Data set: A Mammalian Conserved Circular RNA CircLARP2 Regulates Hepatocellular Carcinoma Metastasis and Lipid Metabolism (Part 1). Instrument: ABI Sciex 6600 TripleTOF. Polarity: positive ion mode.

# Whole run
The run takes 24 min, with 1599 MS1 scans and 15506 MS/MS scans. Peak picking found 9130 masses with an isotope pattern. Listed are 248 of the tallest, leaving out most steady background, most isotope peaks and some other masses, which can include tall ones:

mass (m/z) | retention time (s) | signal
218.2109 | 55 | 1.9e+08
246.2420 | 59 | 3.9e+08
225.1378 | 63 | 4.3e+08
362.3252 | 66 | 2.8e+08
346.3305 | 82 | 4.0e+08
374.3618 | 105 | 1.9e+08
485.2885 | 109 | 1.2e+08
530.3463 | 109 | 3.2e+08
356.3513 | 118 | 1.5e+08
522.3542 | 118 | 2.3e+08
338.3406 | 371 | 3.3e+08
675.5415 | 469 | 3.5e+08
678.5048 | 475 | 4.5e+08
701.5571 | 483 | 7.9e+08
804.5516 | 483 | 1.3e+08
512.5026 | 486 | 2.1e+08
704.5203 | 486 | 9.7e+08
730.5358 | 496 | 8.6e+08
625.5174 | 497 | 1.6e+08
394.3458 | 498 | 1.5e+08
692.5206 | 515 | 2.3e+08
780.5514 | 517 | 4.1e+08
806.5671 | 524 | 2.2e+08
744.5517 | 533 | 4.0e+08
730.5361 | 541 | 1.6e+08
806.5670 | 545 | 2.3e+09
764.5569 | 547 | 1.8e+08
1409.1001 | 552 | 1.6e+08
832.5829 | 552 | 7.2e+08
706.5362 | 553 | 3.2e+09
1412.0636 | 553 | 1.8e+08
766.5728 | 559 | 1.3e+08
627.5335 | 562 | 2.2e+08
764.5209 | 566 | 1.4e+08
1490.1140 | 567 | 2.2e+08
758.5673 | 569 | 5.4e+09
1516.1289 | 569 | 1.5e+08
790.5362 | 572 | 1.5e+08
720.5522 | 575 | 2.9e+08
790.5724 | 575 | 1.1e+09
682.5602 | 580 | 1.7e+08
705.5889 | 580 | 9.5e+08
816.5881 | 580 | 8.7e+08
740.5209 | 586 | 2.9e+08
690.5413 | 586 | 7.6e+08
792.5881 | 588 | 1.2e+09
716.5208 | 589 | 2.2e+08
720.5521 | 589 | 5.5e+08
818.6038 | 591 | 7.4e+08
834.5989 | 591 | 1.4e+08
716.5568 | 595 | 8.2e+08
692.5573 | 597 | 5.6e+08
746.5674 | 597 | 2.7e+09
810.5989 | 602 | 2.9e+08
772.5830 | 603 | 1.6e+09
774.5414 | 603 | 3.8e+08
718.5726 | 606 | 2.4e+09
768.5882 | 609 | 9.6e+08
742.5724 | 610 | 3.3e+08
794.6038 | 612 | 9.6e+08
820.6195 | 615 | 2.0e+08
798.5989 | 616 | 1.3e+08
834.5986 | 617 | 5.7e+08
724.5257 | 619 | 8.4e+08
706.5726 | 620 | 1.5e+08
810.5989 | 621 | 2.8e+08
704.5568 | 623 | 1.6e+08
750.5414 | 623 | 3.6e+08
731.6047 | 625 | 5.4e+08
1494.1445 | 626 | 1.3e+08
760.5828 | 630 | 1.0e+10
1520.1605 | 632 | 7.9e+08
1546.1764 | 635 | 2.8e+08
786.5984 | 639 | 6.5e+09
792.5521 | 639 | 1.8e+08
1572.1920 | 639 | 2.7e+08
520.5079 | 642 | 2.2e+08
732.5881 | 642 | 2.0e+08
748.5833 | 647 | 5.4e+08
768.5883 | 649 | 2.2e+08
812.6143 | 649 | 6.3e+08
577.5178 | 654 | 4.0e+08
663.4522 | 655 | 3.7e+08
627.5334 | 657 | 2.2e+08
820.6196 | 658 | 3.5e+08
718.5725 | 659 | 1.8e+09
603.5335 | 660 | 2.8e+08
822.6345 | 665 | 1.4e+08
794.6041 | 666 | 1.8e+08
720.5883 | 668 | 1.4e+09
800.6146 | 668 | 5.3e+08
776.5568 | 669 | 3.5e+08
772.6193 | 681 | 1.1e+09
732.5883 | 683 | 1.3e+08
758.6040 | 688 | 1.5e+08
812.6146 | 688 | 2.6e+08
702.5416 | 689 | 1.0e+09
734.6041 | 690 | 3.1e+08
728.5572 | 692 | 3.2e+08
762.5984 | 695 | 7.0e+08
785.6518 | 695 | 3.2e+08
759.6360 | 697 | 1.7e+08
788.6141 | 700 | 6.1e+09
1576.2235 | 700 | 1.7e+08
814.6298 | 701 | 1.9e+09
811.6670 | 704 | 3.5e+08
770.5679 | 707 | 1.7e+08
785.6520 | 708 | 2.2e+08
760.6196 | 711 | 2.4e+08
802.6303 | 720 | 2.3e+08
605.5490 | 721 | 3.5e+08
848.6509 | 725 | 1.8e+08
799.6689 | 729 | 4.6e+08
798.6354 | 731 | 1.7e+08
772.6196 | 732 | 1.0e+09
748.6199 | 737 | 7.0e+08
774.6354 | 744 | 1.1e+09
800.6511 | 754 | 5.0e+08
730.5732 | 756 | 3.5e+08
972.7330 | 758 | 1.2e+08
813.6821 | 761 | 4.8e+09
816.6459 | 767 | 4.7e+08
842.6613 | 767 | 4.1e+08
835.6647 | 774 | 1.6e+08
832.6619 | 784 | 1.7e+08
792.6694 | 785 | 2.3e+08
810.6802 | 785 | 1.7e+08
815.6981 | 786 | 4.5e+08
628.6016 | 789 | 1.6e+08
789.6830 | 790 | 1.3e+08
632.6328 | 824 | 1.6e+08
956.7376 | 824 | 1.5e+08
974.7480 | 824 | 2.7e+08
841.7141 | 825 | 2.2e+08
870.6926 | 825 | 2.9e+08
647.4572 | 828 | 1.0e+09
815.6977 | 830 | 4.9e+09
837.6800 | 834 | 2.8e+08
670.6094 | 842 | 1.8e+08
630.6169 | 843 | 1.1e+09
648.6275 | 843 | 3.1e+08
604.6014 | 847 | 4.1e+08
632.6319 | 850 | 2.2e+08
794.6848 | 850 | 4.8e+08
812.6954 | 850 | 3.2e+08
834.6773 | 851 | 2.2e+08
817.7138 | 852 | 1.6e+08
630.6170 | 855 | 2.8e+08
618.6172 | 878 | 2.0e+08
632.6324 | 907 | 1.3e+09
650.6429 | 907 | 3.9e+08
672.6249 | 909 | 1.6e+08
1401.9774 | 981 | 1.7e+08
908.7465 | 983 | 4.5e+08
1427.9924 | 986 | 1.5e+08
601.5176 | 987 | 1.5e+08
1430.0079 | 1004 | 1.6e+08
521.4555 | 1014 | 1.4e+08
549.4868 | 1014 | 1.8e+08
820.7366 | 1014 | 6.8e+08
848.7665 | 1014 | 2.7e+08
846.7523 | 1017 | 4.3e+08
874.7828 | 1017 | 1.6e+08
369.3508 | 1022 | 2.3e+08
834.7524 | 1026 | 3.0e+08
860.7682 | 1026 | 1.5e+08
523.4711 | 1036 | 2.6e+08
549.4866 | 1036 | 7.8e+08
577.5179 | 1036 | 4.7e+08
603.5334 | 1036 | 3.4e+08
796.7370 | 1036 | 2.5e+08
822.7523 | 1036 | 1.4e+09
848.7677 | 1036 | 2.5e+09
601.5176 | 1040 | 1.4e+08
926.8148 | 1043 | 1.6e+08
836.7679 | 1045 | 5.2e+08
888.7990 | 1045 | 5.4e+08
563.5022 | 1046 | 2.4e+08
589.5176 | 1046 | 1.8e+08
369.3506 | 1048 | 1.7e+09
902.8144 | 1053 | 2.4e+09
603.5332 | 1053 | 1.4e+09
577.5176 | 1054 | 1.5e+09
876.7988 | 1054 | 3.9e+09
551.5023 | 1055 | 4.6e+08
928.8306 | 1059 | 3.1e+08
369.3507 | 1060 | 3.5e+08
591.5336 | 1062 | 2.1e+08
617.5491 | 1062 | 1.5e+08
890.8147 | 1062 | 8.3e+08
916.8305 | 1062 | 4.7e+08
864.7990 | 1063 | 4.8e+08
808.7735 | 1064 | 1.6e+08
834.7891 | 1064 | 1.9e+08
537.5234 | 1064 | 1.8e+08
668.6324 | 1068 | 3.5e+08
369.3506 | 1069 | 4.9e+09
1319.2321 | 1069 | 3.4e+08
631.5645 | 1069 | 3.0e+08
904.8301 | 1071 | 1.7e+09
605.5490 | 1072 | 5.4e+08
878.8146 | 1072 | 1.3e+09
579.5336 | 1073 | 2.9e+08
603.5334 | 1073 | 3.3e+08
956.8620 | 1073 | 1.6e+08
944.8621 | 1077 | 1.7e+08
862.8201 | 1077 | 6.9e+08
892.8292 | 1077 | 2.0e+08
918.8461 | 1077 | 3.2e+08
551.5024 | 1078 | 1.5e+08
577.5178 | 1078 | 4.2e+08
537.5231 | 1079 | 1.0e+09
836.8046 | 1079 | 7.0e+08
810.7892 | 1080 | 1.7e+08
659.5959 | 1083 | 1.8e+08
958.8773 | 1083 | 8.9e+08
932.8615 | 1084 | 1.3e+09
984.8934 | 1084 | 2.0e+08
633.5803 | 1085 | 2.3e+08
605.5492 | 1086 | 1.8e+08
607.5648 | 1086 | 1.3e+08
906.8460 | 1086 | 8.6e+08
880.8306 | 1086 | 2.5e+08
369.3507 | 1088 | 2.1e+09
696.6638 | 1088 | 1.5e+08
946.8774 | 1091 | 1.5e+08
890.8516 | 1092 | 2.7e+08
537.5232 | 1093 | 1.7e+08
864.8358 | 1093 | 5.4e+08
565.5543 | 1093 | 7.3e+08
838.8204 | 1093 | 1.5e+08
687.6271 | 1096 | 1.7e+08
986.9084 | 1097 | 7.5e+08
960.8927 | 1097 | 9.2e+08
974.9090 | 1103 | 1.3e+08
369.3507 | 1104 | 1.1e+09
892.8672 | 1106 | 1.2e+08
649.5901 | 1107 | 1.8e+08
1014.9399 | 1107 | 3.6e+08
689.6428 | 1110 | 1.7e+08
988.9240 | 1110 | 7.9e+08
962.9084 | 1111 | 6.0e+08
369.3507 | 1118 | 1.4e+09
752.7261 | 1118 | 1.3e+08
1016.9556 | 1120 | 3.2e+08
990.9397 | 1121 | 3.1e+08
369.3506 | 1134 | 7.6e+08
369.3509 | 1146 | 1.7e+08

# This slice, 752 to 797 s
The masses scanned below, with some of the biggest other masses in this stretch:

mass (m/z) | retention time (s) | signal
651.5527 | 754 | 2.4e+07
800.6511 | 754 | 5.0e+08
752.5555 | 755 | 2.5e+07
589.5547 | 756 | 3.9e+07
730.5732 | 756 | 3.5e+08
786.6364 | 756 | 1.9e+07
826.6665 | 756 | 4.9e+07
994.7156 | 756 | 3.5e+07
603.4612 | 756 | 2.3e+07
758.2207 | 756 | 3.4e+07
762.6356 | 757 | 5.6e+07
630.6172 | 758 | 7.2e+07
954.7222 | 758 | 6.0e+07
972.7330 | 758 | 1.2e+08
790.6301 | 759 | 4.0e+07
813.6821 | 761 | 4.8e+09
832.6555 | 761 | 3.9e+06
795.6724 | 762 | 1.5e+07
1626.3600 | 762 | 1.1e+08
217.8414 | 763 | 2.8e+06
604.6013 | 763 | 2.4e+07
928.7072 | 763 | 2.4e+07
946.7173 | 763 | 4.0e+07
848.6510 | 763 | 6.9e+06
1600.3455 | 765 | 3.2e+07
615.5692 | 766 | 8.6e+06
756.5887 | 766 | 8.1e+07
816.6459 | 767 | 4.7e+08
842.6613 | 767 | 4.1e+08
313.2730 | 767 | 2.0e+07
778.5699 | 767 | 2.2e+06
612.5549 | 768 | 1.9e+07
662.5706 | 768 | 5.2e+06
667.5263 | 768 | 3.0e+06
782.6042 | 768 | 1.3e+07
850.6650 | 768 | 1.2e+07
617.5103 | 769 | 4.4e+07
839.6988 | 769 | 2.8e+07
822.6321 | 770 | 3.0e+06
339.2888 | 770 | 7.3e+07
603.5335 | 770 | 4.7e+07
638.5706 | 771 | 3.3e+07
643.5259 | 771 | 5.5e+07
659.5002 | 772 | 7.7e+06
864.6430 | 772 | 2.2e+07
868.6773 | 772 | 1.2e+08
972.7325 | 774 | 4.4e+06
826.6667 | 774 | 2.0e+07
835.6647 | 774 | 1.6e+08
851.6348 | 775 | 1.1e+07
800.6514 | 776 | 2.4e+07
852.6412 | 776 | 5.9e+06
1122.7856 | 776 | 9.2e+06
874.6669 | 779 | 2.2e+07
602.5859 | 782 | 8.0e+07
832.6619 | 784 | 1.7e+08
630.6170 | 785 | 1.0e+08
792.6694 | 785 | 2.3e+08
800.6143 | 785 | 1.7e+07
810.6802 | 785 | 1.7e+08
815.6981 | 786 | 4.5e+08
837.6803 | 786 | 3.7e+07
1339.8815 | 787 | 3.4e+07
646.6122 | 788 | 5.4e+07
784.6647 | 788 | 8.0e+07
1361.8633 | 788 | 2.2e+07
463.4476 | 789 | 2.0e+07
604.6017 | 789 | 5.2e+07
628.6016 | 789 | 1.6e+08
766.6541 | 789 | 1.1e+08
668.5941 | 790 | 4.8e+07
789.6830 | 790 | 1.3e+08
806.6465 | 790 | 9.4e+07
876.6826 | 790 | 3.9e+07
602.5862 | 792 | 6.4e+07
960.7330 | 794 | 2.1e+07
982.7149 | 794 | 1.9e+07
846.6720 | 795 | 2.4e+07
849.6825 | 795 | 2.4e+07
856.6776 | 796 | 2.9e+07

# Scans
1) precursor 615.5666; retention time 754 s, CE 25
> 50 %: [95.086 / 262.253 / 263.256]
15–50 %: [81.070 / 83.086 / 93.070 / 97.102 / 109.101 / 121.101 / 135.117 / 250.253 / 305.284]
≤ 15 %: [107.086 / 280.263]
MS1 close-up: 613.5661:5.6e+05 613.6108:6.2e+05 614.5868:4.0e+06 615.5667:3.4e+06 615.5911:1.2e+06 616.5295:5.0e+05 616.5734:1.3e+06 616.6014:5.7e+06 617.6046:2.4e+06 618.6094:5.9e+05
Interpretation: Ion formula probably C41H75O3+.
Chance of each structure for C41H74O3 [M+H]+:
- CCCCCC=CCC=CCCCCCCCCC1(CCCCCCCCC=CCC=CCCCCC)OCC(CCO)O1, p=0.41
- something else, p=0.59
Assigned peaks:
- 81.070 = C6H9+
- 83.086 = C6H11+
- 93.070 = C7H9+
- 95.086 = C7H11+
- 97.102 = C7H13+
- 107.086 = C8H11+
- 109.101 = C8H13+
- 121.101 = C9H13+
- 135.117 = C10H15+
- 305.284 = C21H37O+

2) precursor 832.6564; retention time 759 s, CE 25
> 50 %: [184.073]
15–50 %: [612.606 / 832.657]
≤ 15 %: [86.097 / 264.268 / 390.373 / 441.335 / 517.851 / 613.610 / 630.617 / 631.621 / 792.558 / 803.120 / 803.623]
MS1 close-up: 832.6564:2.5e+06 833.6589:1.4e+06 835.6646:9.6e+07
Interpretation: Ion formula probably C50H91NO6P+. This ion alone may not settle the call.
Assigned peaks:
- 86.097 = C5H12N+
- 184.073 = C5H15NO4P+
- 390.373 = C26H48NO+
- 612.606 = C42H78NO+
- 832.657 = C50H91NO6P+ (precursor)

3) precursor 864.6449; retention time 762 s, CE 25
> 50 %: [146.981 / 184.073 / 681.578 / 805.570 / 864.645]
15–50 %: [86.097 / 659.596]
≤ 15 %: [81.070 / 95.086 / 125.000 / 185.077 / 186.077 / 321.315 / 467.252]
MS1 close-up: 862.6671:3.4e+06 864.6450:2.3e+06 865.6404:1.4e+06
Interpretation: Ion formula probably C48H92NNaO8P+. Likely class: Glycerophospholipids.
Assigned peaks:
- 86.097 = C5H12N+
- 146.981 = C2H5NaO4P+
- 805.570 = C45H83NaO8P+ (C3H9N lost)
- 864.645 = C48H92NNaO8P+ (precursor)

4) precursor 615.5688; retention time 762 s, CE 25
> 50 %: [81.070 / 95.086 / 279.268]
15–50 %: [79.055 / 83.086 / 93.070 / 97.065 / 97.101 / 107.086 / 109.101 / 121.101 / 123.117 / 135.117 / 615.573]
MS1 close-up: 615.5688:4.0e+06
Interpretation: Ion formula probably C41H75O3+.
Chance of each structure for C41H74O3 [M+H]+:
- CCCCCC=CCC=CCCCCCCCCC1(CCCCCCCCC=CCC=CCCCCC)OCC(CCO)O1, p=0.41
- something else, p=0.59
Assigned peaks:
- 79.055 = C6H7+
- 81.070 = C6H9+
- 83.086 = C6H11+
- 93.070 = C7H9+
- 95.086 = C7H11+
- 97.065 = C6H9O+
- 97.101 = C7H13+
- 107.086 = C8H11+
- 109.101 = C8H13+
- 121.101 = C9H13+
- 123.117 = C9H15+
- 135.117 = C10H15+
- 279.268 = C19H35O+
- 615.573 = C41H75O3+ (precursor)

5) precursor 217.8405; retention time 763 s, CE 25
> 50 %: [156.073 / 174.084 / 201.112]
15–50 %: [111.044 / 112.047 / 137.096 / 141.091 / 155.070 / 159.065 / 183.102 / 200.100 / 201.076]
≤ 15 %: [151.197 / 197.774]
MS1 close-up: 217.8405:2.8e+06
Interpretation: Not annotated.

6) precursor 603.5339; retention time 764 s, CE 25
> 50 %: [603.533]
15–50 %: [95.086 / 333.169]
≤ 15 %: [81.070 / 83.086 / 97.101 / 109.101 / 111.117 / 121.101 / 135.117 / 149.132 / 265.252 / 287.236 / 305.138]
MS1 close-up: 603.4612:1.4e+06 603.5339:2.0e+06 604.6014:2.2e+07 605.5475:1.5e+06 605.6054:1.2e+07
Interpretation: Composition C39H71O4+; not identified further. Likely class: Glycerolipids.
Assigned peaks:
- 81.070 = C6H9+
- 83.086 = C6H11+
- 95.086 = C7H11+
- 97.101 = C7H13+
- 109.101 = C8H13+
- 111.117 = C8H15+
- 121.101 = C9H13+
- 135.117 = C10H15+
- 149.132 = C11H17+
- 265.252 = C18H33O+
- 287.236 = C20H31O+
- 603.533 = C39H71O4+ (precursor)

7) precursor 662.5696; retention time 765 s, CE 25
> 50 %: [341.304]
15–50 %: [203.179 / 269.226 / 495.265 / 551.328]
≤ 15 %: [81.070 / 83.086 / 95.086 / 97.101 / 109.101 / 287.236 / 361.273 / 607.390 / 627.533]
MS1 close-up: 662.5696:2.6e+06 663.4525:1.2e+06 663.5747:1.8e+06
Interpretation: Lipid: DG 18:0_20:4 (C41H72O5, [M+NH4]+). Chain lengths come from the fragments; sn-positions and double-bond positions are open.
Assigned peaks:
- 81.070 = C6H9+
- 83.086 = C6H11+
- 95.086 = C7H11+
- 97.101 = C7H13+
- 109.101 = C8H13+
- 203.179 = C15H23+
- 269.226 = C20H29+
- 341.304 = C21H41O3+
- 627.533 = C41H71O4+ (H2O + NH3 lost)

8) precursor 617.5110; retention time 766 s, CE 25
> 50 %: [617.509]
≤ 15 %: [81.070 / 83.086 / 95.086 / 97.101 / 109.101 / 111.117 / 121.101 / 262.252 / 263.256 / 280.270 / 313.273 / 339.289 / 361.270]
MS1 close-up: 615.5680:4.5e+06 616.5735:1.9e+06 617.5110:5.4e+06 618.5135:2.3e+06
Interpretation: Ion C37H70NaO5+, likely [M+Na]+ of C37H70O5; structure open. Likely class: Glycerolipids.
Assigned peaks:
- 81.070 = C6H9+
- 83.086 = C6H11+
- 95.086 = C7H11+
- 97.101 = C7H13+
- 109.101 = C8H13+
- 111.117 = C8H15+
- 121.101 = C9H13+
- 339.289 = C21H39O3+
- 617.509 = C37H70NaO5+ (precursor)

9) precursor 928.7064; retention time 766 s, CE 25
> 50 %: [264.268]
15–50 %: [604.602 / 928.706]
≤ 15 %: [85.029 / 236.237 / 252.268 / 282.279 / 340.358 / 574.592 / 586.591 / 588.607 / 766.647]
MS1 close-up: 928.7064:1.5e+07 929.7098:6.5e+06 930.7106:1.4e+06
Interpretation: Tentatively the lipid Hex2Cer 40:1;O2 (C52H99NO13, [M+H-H2O]+).
Assigned peaks:
- 236.237 = C16H30N+
- 252.268 = C17H34N+
- 264.268 = C18H34N+
- 282.279 = C18H36NO+
- 586.591 = C40H76NO+
- 588.607 = C40H78NO+
- 604.602 = C40H78NO2+
- 928.706 = C52H98NO12+ (precursor)

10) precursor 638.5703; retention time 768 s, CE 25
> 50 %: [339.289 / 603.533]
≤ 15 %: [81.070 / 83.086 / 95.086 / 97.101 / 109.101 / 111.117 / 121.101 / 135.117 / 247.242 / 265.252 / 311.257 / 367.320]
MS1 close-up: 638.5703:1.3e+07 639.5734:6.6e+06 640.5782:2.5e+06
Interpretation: Level 3: DG 18:1_18:1 | C39H72O5 | [M+NH4]+. Double-bond positions are not determined.
Assigned peaks:
- 95.086 = C7H11+
- 265.252 = C18H33O+
- 339.289 = C21H39O3+
- 603.533 = C39H71O4+ (H2O + NH3 lost)

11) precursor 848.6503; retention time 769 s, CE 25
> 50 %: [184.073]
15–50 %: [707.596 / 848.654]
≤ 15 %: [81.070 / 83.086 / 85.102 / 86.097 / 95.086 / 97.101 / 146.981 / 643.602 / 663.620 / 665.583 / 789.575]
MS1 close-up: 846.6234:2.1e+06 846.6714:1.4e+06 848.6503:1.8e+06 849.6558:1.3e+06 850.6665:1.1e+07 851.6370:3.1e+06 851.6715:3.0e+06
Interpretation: Ion C50H91NO7P+, likely [M+H]+ of C50H90NO7P; structure open. This scan alone may not settle the call.
Assigned peaks:
- 86.097 = C5H12N+
- 184.073 = C5H15NO4P+
- 665.583 = C38H82O6P+
- 848.654 = C50H91NO7P+ (precursor)

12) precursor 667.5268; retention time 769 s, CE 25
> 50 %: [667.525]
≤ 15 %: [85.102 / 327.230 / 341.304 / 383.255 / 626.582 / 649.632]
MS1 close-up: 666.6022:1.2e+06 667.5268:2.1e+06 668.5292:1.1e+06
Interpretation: Elutes with scan 7, and together they fit one molecule, C41H72O5, as [M+NH4]+ there and [M+Na]+ here. So this ion is probably C41H72NaO5+.
Assigned peaks:
- 85.102 = C6H13+
- 327.230 = C20H32NaO2+
- 341.304 = C21H41O3+
- 383.255 = C23H36NaO3+
- 667.525 = C41H72NaO5+ (precursor)

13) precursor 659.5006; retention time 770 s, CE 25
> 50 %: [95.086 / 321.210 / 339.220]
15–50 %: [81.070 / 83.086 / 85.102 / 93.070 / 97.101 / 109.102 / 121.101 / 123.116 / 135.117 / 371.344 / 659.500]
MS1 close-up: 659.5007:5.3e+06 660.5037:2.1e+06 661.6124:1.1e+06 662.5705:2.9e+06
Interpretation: Elutes with scan 10, and the two masses fit one molecule, C39H72O5, as [M+NH4]+ there and [M+K]+ here. So this ion is probably C39H72KO5+.
Assigned peaks:
- 81.070 = C6H9+
- 83.086 = C6H11+
- 85.102 = C6H13+
- 93.070 = C7H9+
- 95.086 = C7H11+
- 97.101 = C7H13+
- 109.102 = C8H13+
- 121.101 = C9H13+
- 123.116 = C9H15+
- 135.117 = C10H15+
- 659.500 = C39H72KO5+ (precursor)

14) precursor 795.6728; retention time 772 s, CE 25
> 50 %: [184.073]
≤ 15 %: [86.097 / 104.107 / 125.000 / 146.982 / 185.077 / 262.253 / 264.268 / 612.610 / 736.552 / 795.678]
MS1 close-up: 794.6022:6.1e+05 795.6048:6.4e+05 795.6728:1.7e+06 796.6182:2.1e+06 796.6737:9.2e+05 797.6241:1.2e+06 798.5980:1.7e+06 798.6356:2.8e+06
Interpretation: Tentatively the lipid SM 42:2;O2 (C47H93N2O6P, [M+H-H2O]+). This ion alone may not settle the call.
Assigned peaks:
- 86.097 = C5H12N+
- 184.073 = C5H15NO4P+
- 612.610 = C42H78NO+
- 795.678 = C47H92N2O5P+ (precursor)

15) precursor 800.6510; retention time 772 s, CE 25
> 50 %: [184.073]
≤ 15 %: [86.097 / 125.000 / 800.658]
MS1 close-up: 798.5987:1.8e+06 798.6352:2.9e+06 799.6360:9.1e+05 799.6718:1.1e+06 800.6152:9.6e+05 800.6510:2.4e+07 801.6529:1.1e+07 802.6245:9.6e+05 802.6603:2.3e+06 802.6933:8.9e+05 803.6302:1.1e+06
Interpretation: Likely the lipid PC O-38:2 (C46H90NO7P, [M+H]+).
Assigned peaks:
- 184.073 = C5H15NO4P+
- 800.658 = C46H91NO7P+ (precursor)

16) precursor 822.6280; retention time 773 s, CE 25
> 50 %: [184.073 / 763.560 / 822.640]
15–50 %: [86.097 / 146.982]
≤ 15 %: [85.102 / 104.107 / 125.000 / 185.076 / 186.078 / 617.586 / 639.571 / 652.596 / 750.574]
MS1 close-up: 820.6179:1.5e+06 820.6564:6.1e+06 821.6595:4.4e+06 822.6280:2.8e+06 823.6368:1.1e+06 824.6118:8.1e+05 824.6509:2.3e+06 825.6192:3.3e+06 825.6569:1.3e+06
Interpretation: Fragments with one fitting formula: 86.097 C5H12N+, 85.102 C6H13+.

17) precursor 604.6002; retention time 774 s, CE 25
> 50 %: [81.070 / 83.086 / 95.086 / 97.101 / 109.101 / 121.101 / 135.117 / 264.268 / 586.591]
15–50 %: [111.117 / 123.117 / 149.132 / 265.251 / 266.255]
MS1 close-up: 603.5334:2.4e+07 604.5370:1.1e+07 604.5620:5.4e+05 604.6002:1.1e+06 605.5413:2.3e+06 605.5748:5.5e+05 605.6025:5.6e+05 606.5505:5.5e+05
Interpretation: Appears at about the same time as scan 9, whose fragments include this mass, so it may be a piece broken off in the ion source. Going by this scan only: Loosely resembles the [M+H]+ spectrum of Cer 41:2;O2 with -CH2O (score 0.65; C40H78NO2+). Candidate ion formulas, none certain: C40H78NO2+ 0.92. Under C40H78NO2+: assigned ions: 264.268 C18H34N+, 149.132 C11H17+, 135.117 C10H15+, 123.117 C9H15+, 121.101 C9H13+, 111.117 C8H15+, 109.101 C8H13+, 97.101 C7H13+, 95.086 C7H11+, 83.086 C6H11+, 81.070 C6H9+. Losses from the precursor: H2O to 586.591. The spectrum may be mixed.

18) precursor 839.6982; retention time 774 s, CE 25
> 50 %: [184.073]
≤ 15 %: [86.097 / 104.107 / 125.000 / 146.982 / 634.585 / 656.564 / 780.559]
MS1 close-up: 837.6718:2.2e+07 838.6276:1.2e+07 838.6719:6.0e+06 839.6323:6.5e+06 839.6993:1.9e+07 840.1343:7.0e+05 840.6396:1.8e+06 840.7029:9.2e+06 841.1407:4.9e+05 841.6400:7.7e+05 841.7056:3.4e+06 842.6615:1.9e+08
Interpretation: Ion C49H96N2O6P+, likely [M+H]+ of C49H95N2O6P; structure open.
Assigned peaks:
- 86.097 = C5H12N+
- 184.073 = C5H15NO4P+

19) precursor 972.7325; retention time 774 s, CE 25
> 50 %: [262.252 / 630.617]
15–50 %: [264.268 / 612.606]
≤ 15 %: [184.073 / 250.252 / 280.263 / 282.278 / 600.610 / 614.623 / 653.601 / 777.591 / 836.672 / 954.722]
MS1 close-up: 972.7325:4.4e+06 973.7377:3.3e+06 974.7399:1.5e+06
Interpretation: Tentatively the lipid Hex2Cer 42:2;O2 (C54H101NO13, [M+H]+).
Assigned peaks:
- 250.252 = C17H32N+
- 262.252 = C18H32N+
- 264.268 = C18H34N+
- 280.263 = C18H34NO+
- 282.278 = C18H36NO+
- 600.610 = C41H78NO+
- 630.617 = C42H80NO2+
- 954.722 = C54H100NO12+ (H2O lost)

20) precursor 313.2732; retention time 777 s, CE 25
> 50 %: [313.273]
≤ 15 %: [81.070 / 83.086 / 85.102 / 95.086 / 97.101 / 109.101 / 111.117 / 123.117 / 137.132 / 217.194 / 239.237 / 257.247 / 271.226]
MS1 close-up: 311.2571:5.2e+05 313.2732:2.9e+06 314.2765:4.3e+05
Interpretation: Likely the lipid MG 16:0 (C19H38O4, [M+H-H2O]+).
Assigned peaks:
- 81.070 = C6H9+
- 83.086 = C6H11+
- 85.102 = C6H13+
- 95.086 = C7H11+
- 97.101 = C7H13+
- 109.101 = C8H13+
- 111.117 = C8H15+
- 123.117 = C9H15+
- 137.132 = C10H17+
- 239.237 = C16H31O+ (C3H6O2 lost)
- 257.247 = C16H33O2+ (C3H4O lost)
- 271.226 = C16H31O3+ (C3H6 lost)
- 313.273 = C19H37O3+ (precursor)

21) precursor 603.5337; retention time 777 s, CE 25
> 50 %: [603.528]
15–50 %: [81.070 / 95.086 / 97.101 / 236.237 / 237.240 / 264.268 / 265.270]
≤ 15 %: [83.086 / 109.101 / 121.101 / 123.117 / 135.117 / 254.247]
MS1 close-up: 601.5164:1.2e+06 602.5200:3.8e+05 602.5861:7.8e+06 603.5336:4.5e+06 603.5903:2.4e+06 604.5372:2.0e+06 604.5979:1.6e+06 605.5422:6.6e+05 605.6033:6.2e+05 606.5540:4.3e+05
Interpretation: Fragments with one fitting formula: 135.117 C10H15+, 123.117 C9H15+, 121.101 C9H13+, 109.101 C8H13+, 97.101 C7H13+, 95.086 C7H11+, 83.086 C6H11+, 81.070 C6H9+.

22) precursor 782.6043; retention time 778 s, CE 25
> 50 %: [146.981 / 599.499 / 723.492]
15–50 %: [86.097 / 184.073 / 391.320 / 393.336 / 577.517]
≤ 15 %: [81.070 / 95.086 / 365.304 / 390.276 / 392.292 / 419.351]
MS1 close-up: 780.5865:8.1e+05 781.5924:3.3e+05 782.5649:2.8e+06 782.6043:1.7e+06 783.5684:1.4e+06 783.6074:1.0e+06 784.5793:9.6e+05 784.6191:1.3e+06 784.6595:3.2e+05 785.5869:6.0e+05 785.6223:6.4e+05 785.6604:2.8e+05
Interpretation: Ion formula probably C45H85NO7P+. The spectrum may be mixed.

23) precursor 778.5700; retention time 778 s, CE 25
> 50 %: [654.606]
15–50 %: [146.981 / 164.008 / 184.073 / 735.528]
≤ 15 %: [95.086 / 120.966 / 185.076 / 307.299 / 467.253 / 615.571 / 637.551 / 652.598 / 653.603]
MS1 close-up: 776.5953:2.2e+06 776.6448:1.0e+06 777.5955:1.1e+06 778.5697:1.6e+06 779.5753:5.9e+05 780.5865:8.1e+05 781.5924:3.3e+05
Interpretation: Ion formula probably C43H82NNaO7P+.

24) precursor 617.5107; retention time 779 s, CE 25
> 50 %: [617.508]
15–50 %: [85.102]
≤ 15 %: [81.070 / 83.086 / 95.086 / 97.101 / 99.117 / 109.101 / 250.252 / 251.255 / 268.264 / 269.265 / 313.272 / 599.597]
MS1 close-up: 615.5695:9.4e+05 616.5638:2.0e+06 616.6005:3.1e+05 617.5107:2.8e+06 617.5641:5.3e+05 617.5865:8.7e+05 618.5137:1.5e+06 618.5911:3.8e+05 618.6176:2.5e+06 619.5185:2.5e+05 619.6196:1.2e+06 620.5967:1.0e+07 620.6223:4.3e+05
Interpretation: Fragments with one fitting formula: 109.101 C8H13+, 99.117 C7H15+, 97.101 C7H13+, 95.086 C7H11+, 85.102 C6H13+, 83.086 C6H11+, 81.070 C6H9+.

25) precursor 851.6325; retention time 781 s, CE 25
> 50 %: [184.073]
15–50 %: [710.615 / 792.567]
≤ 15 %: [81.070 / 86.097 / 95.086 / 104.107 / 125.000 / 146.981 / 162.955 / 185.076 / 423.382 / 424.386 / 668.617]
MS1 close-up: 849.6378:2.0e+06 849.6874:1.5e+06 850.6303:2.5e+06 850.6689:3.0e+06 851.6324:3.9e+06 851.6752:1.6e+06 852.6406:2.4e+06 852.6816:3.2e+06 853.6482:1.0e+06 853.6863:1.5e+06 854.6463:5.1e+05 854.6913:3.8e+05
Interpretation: Ion formula probably C49H89NO8P+. What was isolated is the M+1 isotope of that ion.

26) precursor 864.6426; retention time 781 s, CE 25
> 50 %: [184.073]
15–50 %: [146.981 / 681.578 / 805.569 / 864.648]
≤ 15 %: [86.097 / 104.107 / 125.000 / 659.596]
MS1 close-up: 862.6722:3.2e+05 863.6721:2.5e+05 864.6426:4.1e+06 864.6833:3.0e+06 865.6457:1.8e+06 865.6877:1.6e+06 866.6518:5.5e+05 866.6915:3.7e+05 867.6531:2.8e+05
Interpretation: Ion formula probably C48H92NNaO8P+. Likely class: Glycerophospholipids.
Assigned peaks:
- 86.097 = C5H12N+
- 146.981 = C2H5NaO4P+
- 864.648 = C48H92NNaO8P+ (precursor)

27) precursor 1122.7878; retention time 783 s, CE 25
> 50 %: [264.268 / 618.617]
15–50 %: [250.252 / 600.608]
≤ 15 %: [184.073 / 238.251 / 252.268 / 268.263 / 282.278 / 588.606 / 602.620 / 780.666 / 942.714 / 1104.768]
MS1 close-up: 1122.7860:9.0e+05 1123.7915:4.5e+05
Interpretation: Ion C59H112NO18+, likely [M+H]+ of C59H111NO18; structure open.
Chance of each structure for C59H111NO18 [M+H]+:
- CCCCCCCCCCCCCC=CC(O)C(COC1OC(CO)C(OC2OC(CO)C(OC3OC(CO)C(O)C(O)C3O)C(O)C2O)C(O)C1O)NC(=O)CCCCCCCCCCCCCCCCCCCCCC, p=0.12
- iGb3Cer d18:1/23:0, CCCCCCCCCCCCCC=CC(O)C(COC1OC(CO)C(OC2OC(CO)C(O)C(OC3OC(CO)C(O)C(O)C3O)C2O)C(O)C1O)NC(=O)CCCCCCCCCCCCCCCCCCCCCC, p=0.10
- CCCCCCCCCCCCCC=CC(O)C(COC1OC(COC2OC(CO)C(OC3OC(CO)C(O)C(O)C3O)C(O)C2O)C(O)C(O)C1O)NC(=O)CCCCCCCCCCCCCCCCCCCCCC (in silico), p=0.09
- CCCCCCCCCCCCCCC=CC(O)C(COC1OC(COC2OC(CO)C(OC3OC(CO)C(O)C(O)C3O)C(O)C2O)C(O)C(O)C1O)NC(=O)CCCCCCCCCCCCCCCCCCCCC, p=0.03
- something else, p=0.66
Assigned peaks:
- 250.252 = C17H32N+
- 252.268 = C17H34N+
- 264.268 = C18H34N+
- 282.278 = C18H36NO+
- 618.617 = C41H80NO2+

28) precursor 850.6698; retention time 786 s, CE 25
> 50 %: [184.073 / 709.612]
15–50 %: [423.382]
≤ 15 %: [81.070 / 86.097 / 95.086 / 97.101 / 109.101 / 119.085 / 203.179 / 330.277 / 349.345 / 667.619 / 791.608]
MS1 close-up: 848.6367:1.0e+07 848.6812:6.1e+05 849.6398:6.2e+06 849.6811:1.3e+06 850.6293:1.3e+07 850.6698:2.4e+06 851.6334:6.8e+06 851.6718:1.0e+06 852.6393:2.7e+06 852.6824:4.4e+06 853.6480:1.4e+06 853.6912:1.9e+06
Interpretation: Fragments with one fitting formula: 95.086 C7H11+, 86.097 C5H12N+, 81.070 C6H9+. The spectrum may be mixed.

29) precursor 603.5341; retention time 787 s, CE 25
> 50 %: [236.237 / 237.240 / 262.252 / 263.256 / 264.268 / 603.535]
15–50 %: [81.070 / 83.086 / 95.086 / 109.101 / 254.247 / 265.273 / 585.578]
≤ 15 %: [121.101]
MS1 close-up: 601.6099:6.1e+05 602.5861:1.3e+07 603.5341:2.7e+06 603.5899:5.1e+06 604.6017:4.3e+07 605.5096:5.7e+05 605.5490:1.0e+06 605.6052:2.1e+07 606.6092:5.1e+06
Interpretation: Ion formula probably C39H71O4+. This spectrum alone may not be enough to confirm it. Much of the strong signal is not assigned to this ion. The spectrum may be mixed.

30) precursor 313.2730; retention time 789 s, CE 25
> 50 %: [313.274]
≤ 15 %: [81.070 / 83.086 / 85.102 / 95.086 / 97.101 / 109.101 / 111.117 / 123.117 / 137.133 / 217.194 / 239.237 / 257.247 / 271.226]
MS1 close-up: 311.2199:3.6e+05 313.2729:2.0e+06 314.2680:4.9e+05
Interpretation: Likely the lipid MG 16:0 (C19H38O4, [M+H-H2O]+).
Assigned peaks:
- 81.070 = C6H9+
- 83.086 = C6H11+
- 85.102 = C6H13+
- 95.086 = C7H11+
- 97.101 = C7H13+
- 109.101 = C8H13+
- 111.117 = C8H15+
- 123.117 = C9H15+
- 137.133 = C10H17+
- 217.194 = C16H25+
- 239.237 = C16H31O+ (C3H6O2 lost)
- 257.247 = C16H33O2+ (C3H4O lost)
- 313.274 = C19H37O3+ (precursor)

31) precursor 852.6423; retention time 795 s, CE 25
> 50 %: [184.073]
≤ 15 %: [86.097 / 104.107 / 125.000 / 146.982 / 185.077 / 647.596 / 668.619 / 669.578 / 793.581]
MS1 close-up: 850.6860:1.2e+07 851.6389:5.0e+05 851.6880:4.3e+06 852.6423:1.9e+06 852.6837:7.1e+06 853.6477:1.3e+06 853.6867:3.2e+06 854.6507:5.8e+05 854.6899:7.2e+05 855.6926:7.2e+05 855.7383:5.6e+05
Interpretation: Composition C47H92NNaO8P+; not identified further. This ion alone may not settle the call.
Assigned peaks:
- 86.097 = C5H12N+
- 146.982 = C2H5NaO4P+
- 669.578 = C42H78NaO4+

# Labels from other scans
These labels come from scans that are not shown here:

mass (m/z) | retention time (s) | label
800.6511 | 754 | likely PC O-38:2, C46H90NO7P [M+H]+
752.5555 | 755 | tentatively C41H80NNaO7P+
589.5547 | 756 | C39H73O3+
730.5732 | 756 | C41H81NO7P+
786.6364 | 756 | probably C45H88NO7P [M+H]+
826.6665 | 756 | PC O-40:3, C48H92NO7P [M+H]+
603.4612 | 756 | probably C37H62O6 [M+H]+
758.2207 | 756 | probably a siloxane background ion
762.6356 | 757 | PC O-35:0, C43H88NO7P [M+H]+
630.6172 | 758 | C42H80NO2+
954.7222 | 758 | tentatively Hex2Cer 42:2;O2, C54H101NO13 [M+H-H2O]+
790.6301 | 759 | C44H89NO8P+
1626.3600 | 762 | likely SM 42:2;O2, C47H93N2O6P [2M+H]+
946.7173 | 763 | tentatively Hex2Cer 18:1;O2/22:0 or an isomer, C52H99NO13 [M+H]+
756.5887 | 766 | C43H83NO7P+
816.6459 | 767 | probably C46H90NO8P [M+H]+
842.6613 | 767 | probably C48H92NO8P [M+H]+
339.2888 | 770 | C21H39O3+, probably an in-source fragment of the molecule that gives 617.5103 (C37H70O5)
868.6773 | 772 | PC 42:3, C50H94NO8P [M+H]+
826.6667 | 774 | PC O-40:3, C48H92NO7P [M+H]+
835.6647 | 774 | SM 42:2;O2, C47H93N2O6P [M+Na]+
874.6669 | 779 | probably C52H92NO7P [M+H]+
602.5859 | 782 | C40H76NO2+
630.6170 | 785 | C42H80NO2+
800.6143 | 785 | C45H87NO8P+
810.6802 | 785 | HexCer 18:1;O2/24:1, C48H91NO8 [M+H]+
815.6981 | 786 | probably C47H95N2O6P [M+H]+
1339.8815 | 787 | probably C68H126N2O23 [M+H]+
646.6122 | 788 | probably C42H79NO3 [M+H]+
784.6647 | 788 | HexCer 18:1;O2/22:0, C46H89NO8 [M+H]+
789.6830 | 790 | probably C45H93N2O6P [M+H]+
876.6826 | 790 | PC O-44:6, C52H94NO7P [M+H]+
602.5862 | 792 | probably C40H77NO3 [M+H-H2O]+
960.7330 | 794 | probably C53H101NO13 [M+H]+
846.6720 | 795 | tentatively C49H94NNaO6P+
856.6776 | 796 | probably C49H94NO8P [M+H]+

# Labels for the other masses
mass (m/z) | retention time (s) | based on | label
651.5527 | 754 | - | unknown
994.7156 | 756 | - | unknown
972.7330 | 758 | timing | probably [M+H]+ of the molecule that gives 954.7222 (tentatively Hex2Cer 42:2;O2)
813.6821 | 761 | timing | probably [M+H]+ of the molecule that gives 1626.3600 (likely SM 42:2;O2)
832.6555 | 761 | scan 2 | tentatively C50H91NO6P+
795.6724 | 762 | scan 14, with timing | probably [M+H-H2O]+ of the molecule that gives 1626.3600 (likely SM 42:2;O2)
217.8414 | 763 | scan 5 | unknown
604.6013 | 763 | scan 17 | unknown
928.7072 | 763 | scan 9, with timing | probably [M+H-H2O]+ of the molecule that gives 946.7173 (tentatively Hex2Cer 18:1;O2/22:0 or an isomer)
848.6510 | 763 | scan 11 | probably C50H90NO7P [M+H]+
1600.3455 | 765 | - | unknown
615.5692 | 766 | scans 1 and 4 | tentatively C41H75O3+
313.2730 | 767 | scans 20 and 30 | likely MG 16:0, C19H38O4 [M+H-H2O]+
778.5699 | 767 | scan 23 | tentatively C43H82NNaO7P+
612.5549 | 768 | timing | probably [M+NH4]+ of the molecule that gives 617.5103 (C37H70O5)
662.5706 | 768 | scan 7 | DG 18:0_20:4, C41H72O5 [M+NH4]+
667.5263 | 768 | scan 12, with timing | probably [M+Na]+ of the molecule that gives 662.5706 (DG 18:0_20:4)
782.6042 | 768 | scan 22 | tentatively C45H85NO7P+ (the spectrum may be mixed)
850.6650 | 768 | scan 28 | unknown
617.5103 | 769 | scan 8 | probably C37H70O5 [M+Na]+
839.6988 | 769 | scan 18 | probably C49H95N2O6P [M+H]+
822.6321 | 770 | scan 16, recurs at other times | unknown (perhaps background, or a peak's tail)
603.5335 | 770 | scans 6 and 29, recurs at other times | C39H71O4+ (perhaps background, or a peak's tail)
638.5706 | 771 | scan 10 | DG 18:1_18:1, C39H72O5 [M+NH4]+
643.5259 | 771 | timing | probably [M+Na]+ of the molecule that gives 638.5706 (DG 18:1_18:1)
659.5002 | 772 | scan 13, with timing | probably [M+K]+ of the molecule that gives 638.5706 (DG 18:1_18:1)
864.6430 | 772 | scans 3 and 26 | tentatively C48H92NNaO8P+
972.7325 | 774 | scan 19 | tentatively Hex2Cer 42:2;O2, C54H101NO13 [M+H]+
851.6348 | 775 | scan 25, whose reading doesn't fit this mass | unknown
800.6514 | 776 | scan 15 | likely PC O-38:2, C46H90NO7P [M+H]+
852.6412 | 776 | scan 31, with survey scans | probably an isotope peak of 851.6348, and not the ion that its scan alone suggests
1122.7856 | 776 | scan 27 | probably C59H111NO18 [M+H]+
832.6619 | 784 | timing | probably [M+Na]+ of the molecule that gives 810.6802 (HexCer 18:1;O2/24:1)
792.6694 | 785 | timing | probably [M+H-H2O]+ of the molecule that gives 810.6802 (HexCer 18:1;O2/24:1)
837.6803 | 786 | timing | probably [M+Na]+ of the molecule that gives 815.6981 (C47H95N2O6P)
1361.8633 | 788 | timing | probably [M+Na]+ of the molecule that gives 1339.8815 (C68H126N2O23)
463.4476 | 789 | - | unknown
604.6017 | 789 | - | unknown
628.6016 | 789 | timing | probably [M+H-H2O]+ of the molecule that gives 646.6122 (C42H79NO3)
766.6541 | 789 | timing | probably [M+H-H2O]+ of the molecule that gives 784.6647 (HexCer 18:1;O2/22:0)
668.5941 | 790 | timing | probably [M+Na]+ of the molecule that gives 646.6122 (C42H79NO3)
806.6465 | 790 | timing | probably [M+Na]+ of the molecule that gives 784.6647 (HexCer 18:1;O2/22:0)
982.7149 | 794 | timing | probably [M+Na]+ of the molecule that gives 960.7330 (C53H101NO13)
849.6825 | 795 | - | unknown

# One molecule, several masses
- At 758 s, 2 masses probably come from one molecule, tentatively Hex2Cer 42:2;O2 (C54H101NO13): 954.7222 [M+H-H2O]+ and 972.7330 [M+H]+.
- At 762 s, 3 masses probably come from one molecule, likely SM 42:2;O2 (C47H93N2O6P): 1626.3600 [2M+H]+, 813.6821 [M+H]+ and 795.6724 [M+H-H2O]+.
- At 763 s, 2 masses probably come from one molecule, tentatively Hex2Cer 18:1;O2/22:0 or an isomer (C52H99NO13): 946.7173 [M+H]+ and 928.7072 [M+H-H2O]+.
- At 768 s, 2 masses probably come from one molecule, DG 18:0_20:4 (C41H72O5): 662.5706 [M+NH4]+ and 667.5263 [M+Na]+.
- At 769 s, 3 masses probably come from one molecule, C37H70O5: 617.5103 [M+Na]+, 612.5549 [M+NH4]+ and 339.2888 fragment.
- At 771 s, 3 masses probably come from one molecule, DG 18:1_18:1 (C39H72O5): 638.5706 [M+NH4]+, 643.5259 [M+Na]+ and 659.5002 [M+K]+.
- At 785 s, 3 masses probably come from one molecule, HexCer 18:1;O2/24:1 (C48H91NO8): 810.6802 [M+H]+, 832.6619 [M+Na]+ and 792.6694 [M+H-H2O]+.
- At 786 s, 2 masses probably come from one molecule, C47H95N2O6P: 815.6981 [M+H]+ and 837.6803 [M+Na]+.
- At 787 s, 2 masses probably come from one molecule, C68H126N2O23: 1339.8815 [M+H]+ and 1361.8633 [M+Na]+.
- At 788 s, 3 masses probably come from one molecule, HexCer 18:1;O2/22:0 (C46H89NO8): 784.6647 [M+H]+, 806.6465 [M+Na]+ and 766.6541 [M+H-H2O]+.
- At 788 s, 3 masses probably come from one molecule, C42H79NO3: 646.6122 [M+H]+, 668.5941 [M+Na]+ and 628.6016 [M+H-H2O]+.
- At 794 s, 2 masses probably come from one molecule, C53H101NO13: 960.7330 [M+H]+ and 982.7149 [M+Na]+.